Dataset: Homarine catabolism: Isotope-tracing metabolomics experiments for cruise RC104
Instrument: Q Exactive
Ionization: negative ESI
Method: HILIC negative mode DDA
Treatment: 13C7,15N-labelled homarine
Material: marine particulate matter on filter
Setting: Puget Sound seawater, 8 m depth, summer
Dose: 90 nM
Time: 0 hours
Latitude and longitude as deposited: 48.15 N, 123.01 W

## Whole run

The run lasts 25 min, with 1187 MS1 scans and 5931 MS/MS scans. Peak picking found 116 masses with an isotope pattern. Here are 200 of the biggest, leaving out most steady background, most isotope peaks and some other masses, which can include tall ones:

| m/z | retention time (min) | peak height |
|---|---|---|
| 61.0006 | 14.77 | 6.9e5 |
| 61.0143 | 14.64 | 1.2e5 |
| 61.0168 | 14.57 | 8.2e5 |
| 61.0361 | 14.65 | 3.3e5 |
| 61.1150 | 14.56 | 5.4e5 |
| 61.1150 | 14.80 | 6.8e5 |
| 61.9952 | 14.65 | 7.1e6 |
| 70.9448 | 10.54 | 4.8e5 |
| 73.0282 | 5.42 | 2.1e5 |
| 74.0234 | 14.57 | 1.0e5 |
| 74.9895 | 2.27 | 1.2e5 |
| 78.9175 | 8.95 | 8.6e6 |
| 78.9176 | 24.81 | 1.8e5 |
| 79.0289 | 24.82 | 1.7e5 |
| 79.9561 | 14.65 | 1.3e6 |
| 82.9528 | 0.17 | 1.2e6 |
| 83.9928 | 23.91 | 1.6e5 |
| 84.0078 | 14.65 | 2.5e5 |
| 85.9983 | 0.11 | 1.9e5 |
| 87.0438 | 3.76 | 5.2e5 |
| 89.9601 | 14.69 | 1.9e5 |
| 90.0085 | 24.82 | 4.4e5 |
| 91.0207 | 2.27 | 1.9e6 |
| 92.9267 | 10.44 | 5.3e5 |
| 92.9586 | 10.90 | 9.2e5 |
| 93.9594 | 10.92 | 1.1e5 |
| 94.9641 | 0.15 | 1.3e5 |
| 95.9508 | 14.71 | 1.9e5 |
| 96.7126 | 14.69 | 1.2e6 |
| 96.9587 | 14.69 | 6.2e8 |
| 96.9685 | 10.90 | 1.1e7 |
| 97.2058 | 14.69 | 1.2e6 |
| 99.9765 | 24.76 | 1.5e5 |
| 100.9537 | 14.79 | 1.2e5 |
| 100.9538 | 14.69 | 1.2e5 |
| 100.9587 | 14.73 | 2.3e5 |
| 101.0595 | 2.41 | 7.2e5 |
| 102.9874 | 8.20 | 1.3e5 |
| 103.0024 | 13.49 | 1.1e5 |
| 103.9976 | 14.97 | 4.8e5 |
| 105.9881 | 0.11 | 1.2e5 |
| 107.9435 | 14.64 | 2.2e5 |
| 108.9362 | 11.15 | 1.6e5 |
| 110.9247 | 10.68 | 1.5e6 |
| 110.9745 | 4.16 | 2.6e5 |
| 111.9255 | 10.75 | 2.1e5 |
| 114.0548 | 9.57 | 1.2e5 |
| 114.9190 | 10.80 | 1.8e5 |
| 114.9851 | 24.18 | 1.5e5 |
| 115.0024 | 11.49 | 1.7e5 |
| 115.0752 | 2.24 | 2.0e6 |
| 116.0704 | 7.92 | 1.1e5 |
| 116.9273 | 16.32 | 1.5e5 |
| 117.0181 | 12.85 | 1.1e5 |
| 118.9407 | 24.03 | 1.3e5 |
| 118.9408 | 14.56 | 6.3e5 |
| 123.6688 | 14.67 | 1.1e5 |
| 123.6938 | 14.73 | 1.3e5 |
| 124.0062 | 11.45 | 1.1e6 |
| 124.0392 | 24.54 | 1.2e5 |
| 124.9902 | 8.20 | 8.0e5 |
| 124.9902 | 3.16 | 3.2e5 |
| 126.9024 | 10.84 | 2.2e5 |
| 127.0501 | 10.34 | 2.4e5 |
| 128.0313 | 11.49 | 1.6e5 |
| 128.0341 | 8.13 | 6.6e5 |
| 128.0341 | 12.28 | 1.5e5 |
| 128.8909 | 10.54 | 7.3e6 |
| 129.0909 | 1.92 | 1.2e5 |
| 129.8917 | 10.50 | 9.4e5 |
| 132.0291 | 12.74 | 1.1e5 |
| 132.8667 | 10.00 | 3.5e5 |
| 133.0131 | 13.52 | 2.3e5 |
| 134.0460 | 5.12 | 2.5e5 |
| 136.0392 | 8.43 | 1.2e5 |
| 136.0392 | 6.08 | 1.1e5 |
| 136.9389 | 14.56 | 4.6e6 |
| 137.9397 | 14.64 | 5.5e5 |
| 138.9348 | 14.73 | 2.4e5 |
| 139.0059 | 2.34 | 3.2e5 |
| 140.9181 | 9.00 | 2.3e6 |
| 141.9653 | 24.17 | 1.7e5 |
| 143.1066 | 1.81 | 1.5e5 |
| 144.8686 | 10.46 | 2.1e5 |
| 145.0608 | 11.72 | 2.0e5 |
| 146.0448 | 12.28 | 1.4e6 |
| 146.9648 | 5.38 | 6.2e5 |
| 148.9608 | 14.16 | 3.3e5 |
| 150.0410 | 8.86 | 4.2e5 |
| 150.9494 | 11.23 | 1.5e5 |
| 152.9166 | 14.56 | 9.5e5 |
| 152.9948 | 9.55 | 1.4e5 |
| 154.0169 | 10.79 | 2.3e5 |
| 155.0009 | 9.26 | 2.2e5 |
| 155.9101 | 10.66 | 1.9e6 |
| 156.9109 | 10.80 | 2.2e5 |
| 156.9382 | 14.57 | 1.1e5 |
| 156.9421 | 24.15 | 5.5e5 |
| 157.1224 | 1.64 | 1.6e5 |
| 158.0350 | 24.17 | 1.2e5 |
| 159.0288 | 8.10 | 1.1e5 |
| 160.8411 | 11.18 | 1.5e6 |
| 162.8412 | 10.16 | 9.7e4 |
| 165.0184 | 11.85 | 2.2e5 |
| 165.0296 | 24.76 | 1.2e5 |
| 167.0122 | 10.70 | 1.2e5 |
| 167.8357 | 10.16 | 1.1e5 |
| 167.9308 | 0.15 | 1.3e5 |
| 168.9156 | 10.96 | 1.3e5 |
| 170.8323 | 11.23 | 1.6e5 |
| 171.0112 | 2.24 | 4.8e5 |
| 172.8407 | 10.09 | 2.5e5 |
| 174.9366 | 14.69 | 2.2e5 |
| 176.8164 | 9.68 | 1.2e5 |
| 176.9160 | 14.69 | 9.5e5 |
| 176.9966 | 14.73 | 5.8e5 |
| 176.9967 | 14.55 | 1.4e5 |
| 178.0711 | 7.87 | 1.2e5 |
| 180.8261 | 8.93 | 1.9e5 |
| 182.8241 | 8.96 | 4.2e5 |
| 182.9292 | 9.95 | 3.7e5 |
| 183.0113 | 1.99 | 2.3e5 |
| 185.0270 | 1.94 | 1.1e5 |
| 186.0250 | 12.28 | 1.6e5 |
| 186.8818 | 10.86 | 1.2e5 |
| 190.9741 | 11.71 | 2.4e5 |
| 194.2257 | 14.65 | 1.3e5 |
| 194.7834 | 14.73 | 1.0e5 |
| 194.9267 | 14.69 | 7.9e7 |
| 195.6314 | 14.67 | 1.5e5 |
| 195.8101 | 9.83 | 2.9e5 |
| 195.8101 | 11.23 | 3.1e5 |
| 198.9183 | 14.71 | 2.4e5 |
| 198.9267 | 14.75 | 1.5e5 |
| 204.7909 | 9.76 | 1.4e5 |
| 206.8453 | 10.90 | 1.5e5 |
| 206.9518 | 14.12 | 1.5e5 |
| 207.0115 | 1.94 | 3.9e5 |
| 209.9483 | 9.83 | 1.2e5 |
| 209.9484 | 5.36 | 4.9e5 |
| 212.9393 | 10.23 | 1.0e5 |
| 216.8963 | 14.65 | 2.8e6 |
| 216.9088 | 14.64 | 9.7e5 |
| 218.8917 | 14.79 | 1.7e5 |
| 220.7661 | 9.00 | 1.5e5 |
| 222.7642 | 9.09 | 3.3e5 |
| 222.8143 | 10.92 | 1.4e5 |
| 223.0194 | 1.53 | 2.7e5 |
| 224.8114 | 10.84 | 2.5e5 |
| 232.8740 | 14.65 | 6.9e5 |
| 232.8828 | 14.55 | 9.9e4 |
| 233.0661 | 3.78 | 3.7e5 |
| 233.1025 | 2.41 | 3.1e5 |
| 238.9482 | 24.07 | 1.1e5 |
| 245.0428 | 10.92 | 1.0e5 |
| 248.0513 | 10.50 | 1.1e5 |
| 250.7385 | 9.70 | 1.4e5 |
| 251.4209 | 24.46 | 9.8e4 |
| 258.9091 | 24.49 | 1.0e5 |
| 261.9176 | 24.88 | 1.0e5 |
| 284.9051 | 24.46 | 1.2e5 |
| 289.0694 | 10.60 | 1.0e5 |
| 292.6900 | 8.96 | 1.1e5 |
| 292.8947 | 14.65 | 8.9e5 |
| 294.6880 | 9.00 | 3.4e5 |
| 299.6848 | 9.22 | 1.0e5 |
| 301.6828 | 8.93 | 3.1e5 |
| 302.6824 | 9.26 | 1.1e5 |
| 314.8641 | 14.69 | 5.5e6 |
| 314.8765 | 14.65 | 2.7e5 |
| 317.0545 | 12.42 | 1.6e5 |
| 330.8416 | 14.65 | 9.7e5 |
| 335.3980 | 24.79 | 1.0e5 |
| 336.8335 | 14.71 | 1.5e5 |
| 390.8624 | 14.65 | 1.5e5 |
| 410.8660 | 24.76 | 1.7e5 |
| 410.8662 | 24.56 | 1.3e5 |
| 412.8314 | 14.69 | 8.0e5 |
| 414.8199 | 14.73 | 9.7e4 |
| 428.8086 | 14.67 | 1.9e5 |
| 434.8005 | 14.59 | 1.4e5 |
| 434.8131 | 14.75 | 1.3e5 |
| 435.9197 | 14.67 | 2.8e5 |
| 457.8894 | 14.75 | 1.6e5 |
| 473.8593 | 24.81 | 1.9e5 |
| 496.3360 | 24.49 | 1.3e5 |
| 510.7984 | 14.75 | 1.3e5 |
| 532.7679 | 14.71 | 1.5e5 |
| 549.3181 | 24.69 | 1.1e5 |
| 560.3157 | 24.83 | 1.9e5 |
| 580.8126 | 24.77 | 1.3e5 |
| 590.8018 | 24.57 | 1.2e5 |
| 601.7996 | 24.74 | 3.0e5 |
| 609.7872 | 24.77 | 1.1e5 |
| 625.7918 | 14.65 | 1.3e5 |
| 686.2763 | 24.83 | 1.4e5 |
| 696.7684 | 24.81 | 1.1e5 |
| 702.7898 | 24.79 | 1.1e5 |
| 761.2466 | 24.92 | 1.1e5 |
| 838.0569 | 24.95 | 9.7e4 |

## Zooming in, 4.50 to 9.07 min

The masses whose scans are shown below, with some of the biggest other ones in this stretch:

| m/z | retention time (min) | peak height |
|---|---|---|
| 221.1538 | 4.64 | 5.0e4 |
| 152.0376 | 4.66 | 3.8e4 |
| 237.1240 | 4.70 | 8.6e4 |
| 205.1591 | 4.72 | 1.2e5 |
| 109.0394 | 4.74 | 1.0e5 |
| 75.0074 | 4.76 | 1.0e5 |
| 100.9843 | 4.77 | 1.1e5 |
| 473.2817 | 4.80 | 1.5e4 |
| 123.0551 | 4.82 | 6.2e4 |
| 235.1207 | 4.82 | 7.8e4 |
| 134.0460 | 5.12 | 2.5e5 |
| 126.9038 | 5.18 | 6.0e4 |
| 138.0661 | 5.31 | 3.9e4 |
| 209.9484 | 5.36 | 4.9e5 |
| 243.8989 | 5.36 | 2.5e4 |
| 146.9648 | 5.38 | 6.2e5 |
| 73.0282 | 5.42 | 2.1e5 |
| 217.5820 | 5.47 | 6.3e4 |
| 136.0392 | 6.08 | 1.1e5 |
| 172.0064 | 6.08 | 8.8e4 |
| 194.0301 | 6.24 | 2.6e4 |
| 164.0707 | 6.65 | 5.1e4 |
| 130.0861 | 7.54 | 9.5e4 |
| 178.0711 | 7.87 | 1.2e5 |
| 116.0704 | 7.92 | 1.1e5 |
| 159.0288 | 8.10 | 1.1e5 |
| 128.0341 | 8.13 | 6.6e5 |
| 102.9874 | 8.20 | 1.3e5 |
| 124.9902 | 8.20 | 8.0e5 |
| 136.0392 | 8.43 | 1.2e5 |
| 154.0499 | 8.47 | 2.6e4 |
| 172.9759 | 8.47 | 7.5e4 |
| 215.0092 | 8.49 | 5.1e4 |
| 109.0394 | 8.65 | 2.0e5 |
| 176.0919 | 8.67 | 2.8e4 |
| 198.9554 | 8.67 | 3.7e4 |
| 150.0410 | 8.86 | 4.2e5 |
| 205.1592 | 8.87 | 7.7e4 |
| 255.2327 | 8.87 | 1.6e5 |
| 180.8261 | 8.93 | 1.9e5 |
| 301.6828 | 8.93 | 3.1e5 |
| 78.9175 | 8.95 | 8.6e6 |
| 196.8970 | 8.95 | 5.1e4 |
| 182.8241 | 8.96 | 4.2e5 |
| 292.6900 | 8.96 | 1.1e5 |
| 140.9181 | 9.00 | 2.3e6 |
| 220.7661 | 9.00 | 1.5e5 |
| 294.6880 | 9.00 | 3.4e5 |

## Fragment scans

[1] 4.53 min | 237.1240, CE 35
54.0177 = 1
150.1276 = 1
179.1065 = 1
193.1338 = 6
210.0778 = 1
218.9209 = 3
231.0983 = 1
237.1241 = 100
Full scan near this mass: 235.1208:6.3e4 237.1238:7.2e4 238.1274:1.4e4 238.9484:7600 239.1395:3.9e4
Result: Ion formula probably C12H17N2O3-.

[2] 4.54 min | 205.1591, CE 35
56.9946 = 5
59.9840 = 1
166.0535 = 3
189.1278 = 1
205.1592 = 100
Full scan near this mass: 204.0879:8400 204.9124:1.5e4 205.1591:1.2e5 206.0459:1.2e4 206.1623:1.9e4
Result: Ion formula probably C14H21O-. May be an in-source fragment.

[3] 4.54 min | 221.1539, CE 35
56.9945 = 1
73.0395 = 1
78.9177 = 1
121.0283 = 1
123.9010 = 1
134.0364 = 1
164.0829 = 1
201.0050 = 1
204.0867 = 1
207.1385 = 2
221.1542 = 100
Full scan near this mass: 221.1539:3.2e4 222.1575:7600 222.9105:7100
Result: Ion formula probably C14H21O2-. This scan alone may not settle the call.

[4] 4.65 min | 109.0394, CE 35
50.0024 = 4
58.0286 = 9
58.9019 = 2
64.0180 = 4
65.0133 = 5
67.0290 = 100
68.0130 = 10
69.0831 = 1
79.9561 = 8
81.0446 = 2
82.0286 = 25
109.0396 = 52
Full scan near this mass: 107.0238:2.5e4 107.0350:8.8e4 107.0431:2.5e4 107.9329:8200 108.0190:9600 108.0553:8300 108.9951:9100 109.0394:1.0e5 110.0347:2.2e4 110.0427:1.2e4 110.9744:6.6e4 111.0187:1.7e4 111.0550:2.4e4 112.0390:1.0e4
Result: Mass differences fit HCN to 82.0286, C2H2O to 67.0290.

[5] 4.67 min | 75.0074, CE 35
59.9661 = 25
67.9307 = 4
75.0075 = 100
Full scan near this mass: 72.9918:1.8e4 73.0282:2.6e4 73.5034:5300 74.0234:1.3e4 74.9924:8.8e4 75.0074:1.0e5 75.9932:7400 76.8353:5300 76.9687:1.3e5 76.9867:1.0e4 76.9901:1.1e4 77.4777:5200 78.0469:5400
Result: Reads as inorganic or metal-containing ion. This scan alone may not settle the call.

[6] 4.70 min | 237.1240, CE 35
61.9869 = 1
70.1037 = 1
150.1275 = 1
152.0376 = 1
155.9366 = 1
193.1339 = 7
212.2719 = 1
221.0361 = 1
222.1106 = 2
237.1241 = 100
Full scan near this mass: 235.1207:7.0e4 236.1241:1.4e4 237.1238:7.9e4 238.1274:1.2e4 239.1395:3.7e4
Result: The ion is C12H17N2O3-. This scan alone may not settle the call.

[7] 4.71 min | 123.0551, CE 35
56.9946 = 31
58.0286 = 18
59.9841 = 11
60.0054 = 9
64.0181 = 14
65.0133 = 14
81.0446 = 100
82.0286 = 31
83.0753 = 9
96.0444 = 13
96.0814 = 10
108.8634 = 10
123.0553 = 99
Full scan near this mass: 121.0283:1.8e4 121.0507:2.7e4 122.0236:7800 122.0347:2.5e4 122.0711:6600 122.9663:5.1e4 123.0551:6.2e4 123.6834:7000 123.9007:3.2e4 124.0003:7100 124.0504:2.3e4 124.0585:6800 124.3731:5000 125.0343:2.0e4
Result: Mass differences fit HCN to 96.0444, C2H2O to 81.0446.

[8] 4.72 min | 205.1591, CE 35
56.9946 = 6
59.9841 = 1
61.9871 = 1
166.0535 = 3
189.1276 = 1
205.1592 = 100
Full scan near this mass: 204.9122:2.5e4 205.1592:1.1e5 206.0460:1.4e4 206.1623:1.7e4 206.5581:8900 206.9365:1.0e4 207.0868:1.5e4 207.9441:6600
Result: Ion formula probably C14H21O-. This scan alone may not settle the call.

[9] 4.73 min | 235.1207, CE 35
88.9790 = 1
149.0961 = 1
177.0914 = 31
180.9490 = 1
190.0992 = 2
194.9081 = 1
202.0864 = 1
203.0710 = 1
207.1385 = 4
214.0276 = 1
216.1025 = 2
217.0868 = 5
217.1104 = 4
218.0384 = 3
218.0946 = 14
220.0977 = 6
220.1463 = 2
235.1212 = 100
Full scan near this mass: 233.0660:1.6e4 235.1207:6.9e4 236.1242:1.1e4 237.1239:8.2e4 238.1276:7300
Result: Mass differences fit NH3 to 218.0946, H2O to 217.1104. Candidate ion formulas, none certain: C11H15N4O2-, score 0.78. If right, neutral C11H16N4O2, [M-H]-. If C11H15N4O2-: fragments: 218.0946 C11H12N3O2-, 217.1104 C11H13N4O-, 190.0992 C10H12N3O-.

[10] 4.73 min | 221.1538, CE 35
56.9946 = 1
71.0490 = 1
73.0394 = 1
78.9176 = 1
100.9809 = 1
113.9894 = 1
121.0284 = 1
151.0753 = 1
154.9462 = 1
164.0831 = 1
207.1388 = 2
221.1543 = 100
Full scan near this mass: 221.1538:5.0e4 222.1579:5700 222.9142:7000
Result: Ion formula probably C14H21O2-. This scan alone may not settle the call.

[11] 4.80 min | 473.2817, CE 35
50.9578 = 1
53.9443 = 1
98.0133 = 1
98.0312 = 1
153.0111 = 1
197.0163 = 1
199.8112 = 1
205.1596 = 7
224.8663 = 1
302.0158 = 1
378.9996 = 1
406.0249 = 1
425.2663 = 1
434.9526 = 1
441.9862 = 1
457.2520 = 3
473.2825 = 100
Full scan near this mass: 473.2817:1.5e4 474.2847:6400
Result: Ion formula probably C28H42O4P-. This scan alone may not settle the call.
Structure candidates for C28H43O4P [M-H]-, most likely first:
26% CC(C)(C)CC(C)(C)c1ccc(OP(=O)(O)Oc2ccc(C(C)(C)CC(C)(C)C)cc2)cc1
3% bis(2,3-dibutylphenyl) hydrogen phosphate, CCCCc1cccc(OP(=O)(O)Oc2cccc(CCCC)c2CCCC)c1CCCC
71% something else
Peak assignments:
205.1596 C14H21O-
457.2520 C27H38O4P- (loss of CH4)
473.2825 C28H42O4P- precursor

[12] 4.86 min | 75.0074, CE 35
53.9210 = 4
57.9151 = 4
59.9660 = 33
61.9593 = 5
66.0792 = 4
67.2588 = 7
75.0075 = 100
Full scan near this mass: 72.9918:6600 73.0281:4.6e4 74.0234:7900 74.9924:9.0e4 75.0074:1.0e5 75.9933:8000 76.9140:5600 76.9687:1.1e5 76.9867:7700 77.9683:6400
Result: Reads as inorganic or metal-containing ion.

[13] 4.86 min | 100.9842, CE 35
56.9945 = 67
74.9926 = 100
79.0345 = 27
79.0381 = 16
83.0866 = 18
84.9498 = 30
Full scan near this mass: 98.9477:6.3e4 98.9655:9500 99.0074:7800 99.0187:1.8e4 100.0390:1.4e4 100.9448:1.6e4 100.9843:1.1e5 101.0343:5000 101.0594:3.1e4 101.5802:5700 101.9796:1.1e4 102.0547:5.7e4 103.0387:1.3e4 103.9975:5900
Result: Mass differences fit CO2 to 56.9945.

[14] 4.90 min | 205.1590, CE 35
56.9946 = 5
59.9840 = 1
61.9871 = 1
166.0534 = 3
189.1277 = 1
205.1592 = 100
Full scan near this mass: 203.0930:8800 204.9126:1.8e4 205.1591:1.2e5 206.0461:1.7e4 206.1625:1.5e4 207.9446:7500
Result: Ion formula probably C14H21O-. This scan alone may not settle the call.

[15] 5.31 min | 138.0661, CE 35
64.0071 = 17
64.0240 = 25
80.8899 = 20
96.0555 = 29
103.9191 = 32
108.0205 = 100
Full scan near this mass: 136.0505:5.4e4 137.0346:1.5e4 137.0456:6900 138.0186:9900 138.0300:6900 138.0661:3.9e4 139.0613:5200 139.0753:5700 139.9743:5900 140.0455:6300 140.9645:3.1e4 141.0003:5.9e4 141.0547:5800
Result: Mass differences fit C2H2O to 96.0555. Low-mass fragments fit 108.0205 C4H2N3O-.

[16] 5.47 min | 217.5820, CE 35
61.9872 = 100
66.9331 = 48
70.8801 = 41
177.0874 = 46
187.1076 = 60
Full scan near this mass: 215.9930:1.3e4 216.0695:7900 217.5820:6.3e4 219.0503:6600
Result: Reads as inorganic or metal-containing ion.

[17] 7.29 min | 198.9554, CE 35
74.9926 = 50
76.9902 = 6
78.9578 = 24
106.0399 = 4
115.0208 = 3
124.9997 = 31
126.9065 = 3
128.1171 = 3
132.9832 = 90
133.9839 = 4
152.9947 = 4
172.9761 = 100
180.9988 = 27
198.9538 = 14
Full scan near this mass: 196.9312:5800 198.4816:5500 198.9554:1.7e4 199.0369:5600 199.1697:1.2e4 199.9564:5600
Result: Reads as inorganic or metal-containing ion. The spectrum may be mixed.

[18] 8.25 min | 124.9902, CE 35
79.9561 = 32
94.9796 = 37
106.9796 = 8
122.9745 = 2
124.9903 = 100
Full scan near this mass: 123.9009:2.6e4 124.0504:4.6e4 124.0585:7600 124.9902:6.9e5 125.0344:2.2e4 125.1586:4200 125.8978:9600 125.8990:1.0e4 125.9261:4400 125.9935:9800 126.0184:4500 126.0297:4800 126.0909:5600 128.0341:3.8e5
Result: Reads as inorganic or metal-containing ion.

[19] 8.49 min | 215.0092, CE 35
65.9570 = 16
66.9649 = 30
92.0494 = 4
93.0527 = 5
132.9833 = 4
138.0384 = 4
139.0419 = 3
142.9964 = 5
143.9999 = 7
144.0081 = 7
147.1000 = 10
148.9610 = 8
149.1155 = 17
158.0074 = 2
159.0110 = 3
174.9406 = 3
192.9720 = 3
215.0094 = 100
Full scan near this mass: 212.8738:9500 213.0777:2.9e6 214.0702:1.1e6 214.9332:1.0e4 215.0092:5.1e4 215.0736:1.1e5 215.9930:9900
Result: Ion formula probably C10H3N2O4-. This spectrum alone may not be enough to confirm it. The spectrum may be mixed.

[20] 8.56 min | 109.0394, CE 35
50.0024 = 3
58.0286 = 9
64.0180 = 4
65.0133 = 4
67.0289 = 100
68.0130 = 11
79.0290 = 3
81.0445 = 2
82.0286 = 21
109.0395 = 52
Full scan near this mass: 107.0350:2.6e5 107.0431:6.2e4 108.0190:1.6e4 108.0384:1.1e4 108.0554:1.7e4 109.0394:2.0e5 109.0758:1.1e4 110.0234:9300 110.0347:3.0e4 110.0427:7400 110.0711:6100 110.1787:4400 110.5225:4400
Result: Mass differences fit HCN to 82.0286, C2H2O to 67.0289.

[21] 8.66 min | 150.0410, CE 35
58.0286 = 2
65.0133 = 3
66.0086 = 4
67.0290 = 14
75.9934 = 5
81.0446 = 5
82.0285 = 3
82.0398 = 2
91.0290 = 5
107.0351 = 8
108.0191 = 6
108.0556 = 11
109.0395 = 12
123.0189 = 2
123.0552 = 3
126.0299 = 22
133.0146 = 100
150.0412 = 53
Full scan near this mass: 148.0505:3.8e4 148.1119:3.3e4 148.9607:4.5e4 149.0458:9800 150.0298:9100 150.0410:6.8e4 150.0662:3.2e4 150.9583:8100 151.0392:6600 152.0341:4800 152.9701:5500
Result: Mass differences fit NH3 to 133.0146. Low-mass fragments fit 107.0351 C3H7O4-.

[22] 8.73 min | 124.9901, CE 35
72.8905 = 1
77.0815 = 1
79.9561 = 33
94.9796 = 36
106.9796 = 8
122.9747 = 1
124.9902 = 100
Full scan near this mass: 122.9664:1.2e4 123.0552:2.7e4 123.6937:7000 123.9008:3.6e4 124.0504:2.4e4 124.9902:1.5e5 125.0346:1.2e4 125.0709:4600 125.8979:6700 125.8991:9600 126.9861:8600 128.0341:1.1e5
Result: Reads as inorganic or metal-containing ion.

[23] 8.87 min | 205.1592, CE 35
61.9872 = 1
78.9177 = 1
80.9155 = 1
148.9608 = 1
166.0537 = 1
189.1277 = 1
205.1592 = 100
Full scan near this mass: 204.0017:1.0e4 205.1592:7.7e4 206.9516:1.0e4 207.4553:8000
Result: Ion formula probably C14H21O-. This scan alone may not settle the call.

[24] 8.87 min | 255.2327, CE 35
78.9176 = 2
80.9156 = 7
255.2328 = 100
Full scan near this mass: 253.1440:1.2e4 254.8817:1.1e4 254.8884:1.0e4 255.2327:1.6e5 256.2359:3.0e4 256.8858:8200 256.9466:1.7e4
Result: Likely formula C16H32O2 ([M-H]-, ion C16H31O2-).

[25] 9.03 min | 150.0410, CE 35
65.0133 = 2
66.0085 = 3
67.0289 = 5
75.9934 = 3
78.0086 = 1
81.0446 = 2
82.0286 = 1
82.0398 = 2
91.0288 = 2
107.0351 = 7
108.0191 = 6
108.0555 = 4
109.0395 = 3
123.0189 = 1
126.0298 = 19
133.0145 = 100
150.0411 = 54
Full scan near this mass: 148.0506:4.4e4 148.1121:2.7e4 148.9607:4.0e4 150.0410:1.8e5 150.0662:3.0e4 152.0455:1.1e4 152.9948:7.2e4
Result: Mass differences fit NH3 to 133.0145. Low-mass fragments fit 107.0351 C3H7O4-.

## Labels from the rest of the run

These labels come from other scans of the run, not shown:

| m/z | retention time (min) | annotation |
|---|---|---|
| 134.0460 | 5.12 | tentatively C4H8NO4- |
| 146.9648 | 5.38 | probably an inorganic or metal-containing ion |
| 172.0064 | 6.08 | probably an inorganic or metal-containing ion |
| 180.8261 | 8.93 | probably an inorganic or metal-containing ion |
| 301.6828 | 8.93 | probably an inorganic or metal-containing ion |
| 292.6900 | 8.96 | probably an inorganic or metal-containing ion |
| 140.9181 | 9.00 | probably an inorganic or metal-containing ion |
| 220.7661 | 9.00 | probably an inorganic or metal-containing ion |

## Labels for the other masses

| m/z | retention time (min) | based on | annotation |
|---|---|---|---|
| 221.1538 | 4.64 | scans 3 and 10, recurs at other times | tentatively C14H21O2- (perhaps background, or a peak's tail) |
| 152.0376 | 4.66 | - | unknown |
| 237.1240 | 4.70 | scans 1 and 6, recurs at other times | tentatively C12H17N2O3- (perhaps background, or a peak's tail) |
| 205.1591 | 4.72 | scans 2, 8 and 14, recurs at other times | tentatively C14H21O- (perhaps background, or a peak's tail) |
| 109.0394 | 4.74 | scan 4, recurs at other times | unknown (perhaps background, or a peak's tail) |
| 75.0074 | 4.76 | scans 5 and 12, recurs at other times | probably an inorganic or metal-containing ion (perhaps background, or a peak's tail) |
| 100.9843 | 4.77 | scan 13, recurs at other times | unknown (perhaps background, or a peak's tail) |
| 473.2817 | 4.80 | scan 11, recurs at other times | tentatively C28H42O4P- (perhaps background, or a peak's tail) |
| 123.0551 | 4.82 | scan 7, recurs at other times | unknown (perhaps background, or a peak's tail) |
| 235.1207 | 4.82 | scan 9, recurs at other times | unknown (perhaps background, or a peak's tail) |
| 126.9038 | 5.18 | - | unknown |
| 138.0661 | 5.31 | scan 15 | unknown |
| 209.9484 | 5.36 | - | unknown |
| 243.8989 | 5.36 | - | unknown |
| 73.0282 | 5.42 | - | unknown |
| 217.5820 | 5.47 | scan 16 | probably an inorganic or metal-containing ion |
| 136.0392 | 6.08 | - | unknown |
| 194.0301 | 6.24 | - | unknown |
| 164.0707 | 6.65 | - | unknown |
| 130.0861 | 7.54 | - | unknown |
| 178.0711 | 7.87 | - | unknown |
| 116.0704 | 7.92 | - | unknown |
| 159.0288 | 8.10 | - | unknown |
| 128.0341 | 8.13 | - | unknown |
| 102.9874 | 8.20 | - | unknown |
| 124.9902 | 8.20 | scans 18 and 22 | probably an inorganic or metal-containing ion |
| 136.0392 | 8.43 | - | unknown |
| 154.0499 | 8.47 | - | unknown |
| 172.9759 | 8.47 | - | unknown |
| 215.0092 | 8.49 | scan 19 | tentatively C10H3N2O4- (the spectrum may be mixed) |
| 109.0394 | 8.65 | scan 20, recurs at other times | unknown (perhaps background, or a peak's tail) |
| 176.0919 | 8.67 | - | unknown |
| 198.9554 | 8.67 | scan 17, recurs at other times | probably an inorganic or metal-containing ion (perhaps background, or a peak's tail) |
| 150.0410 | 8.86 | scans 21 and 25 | unknown |
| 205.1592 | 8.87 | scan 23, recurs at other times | tentatively C14H21O- (perhaps background, or a peak's tail) |
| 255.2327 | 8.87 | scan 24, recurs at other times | probably C16H32O2 [M-H]- (perhaps background, or a peak's tail) |
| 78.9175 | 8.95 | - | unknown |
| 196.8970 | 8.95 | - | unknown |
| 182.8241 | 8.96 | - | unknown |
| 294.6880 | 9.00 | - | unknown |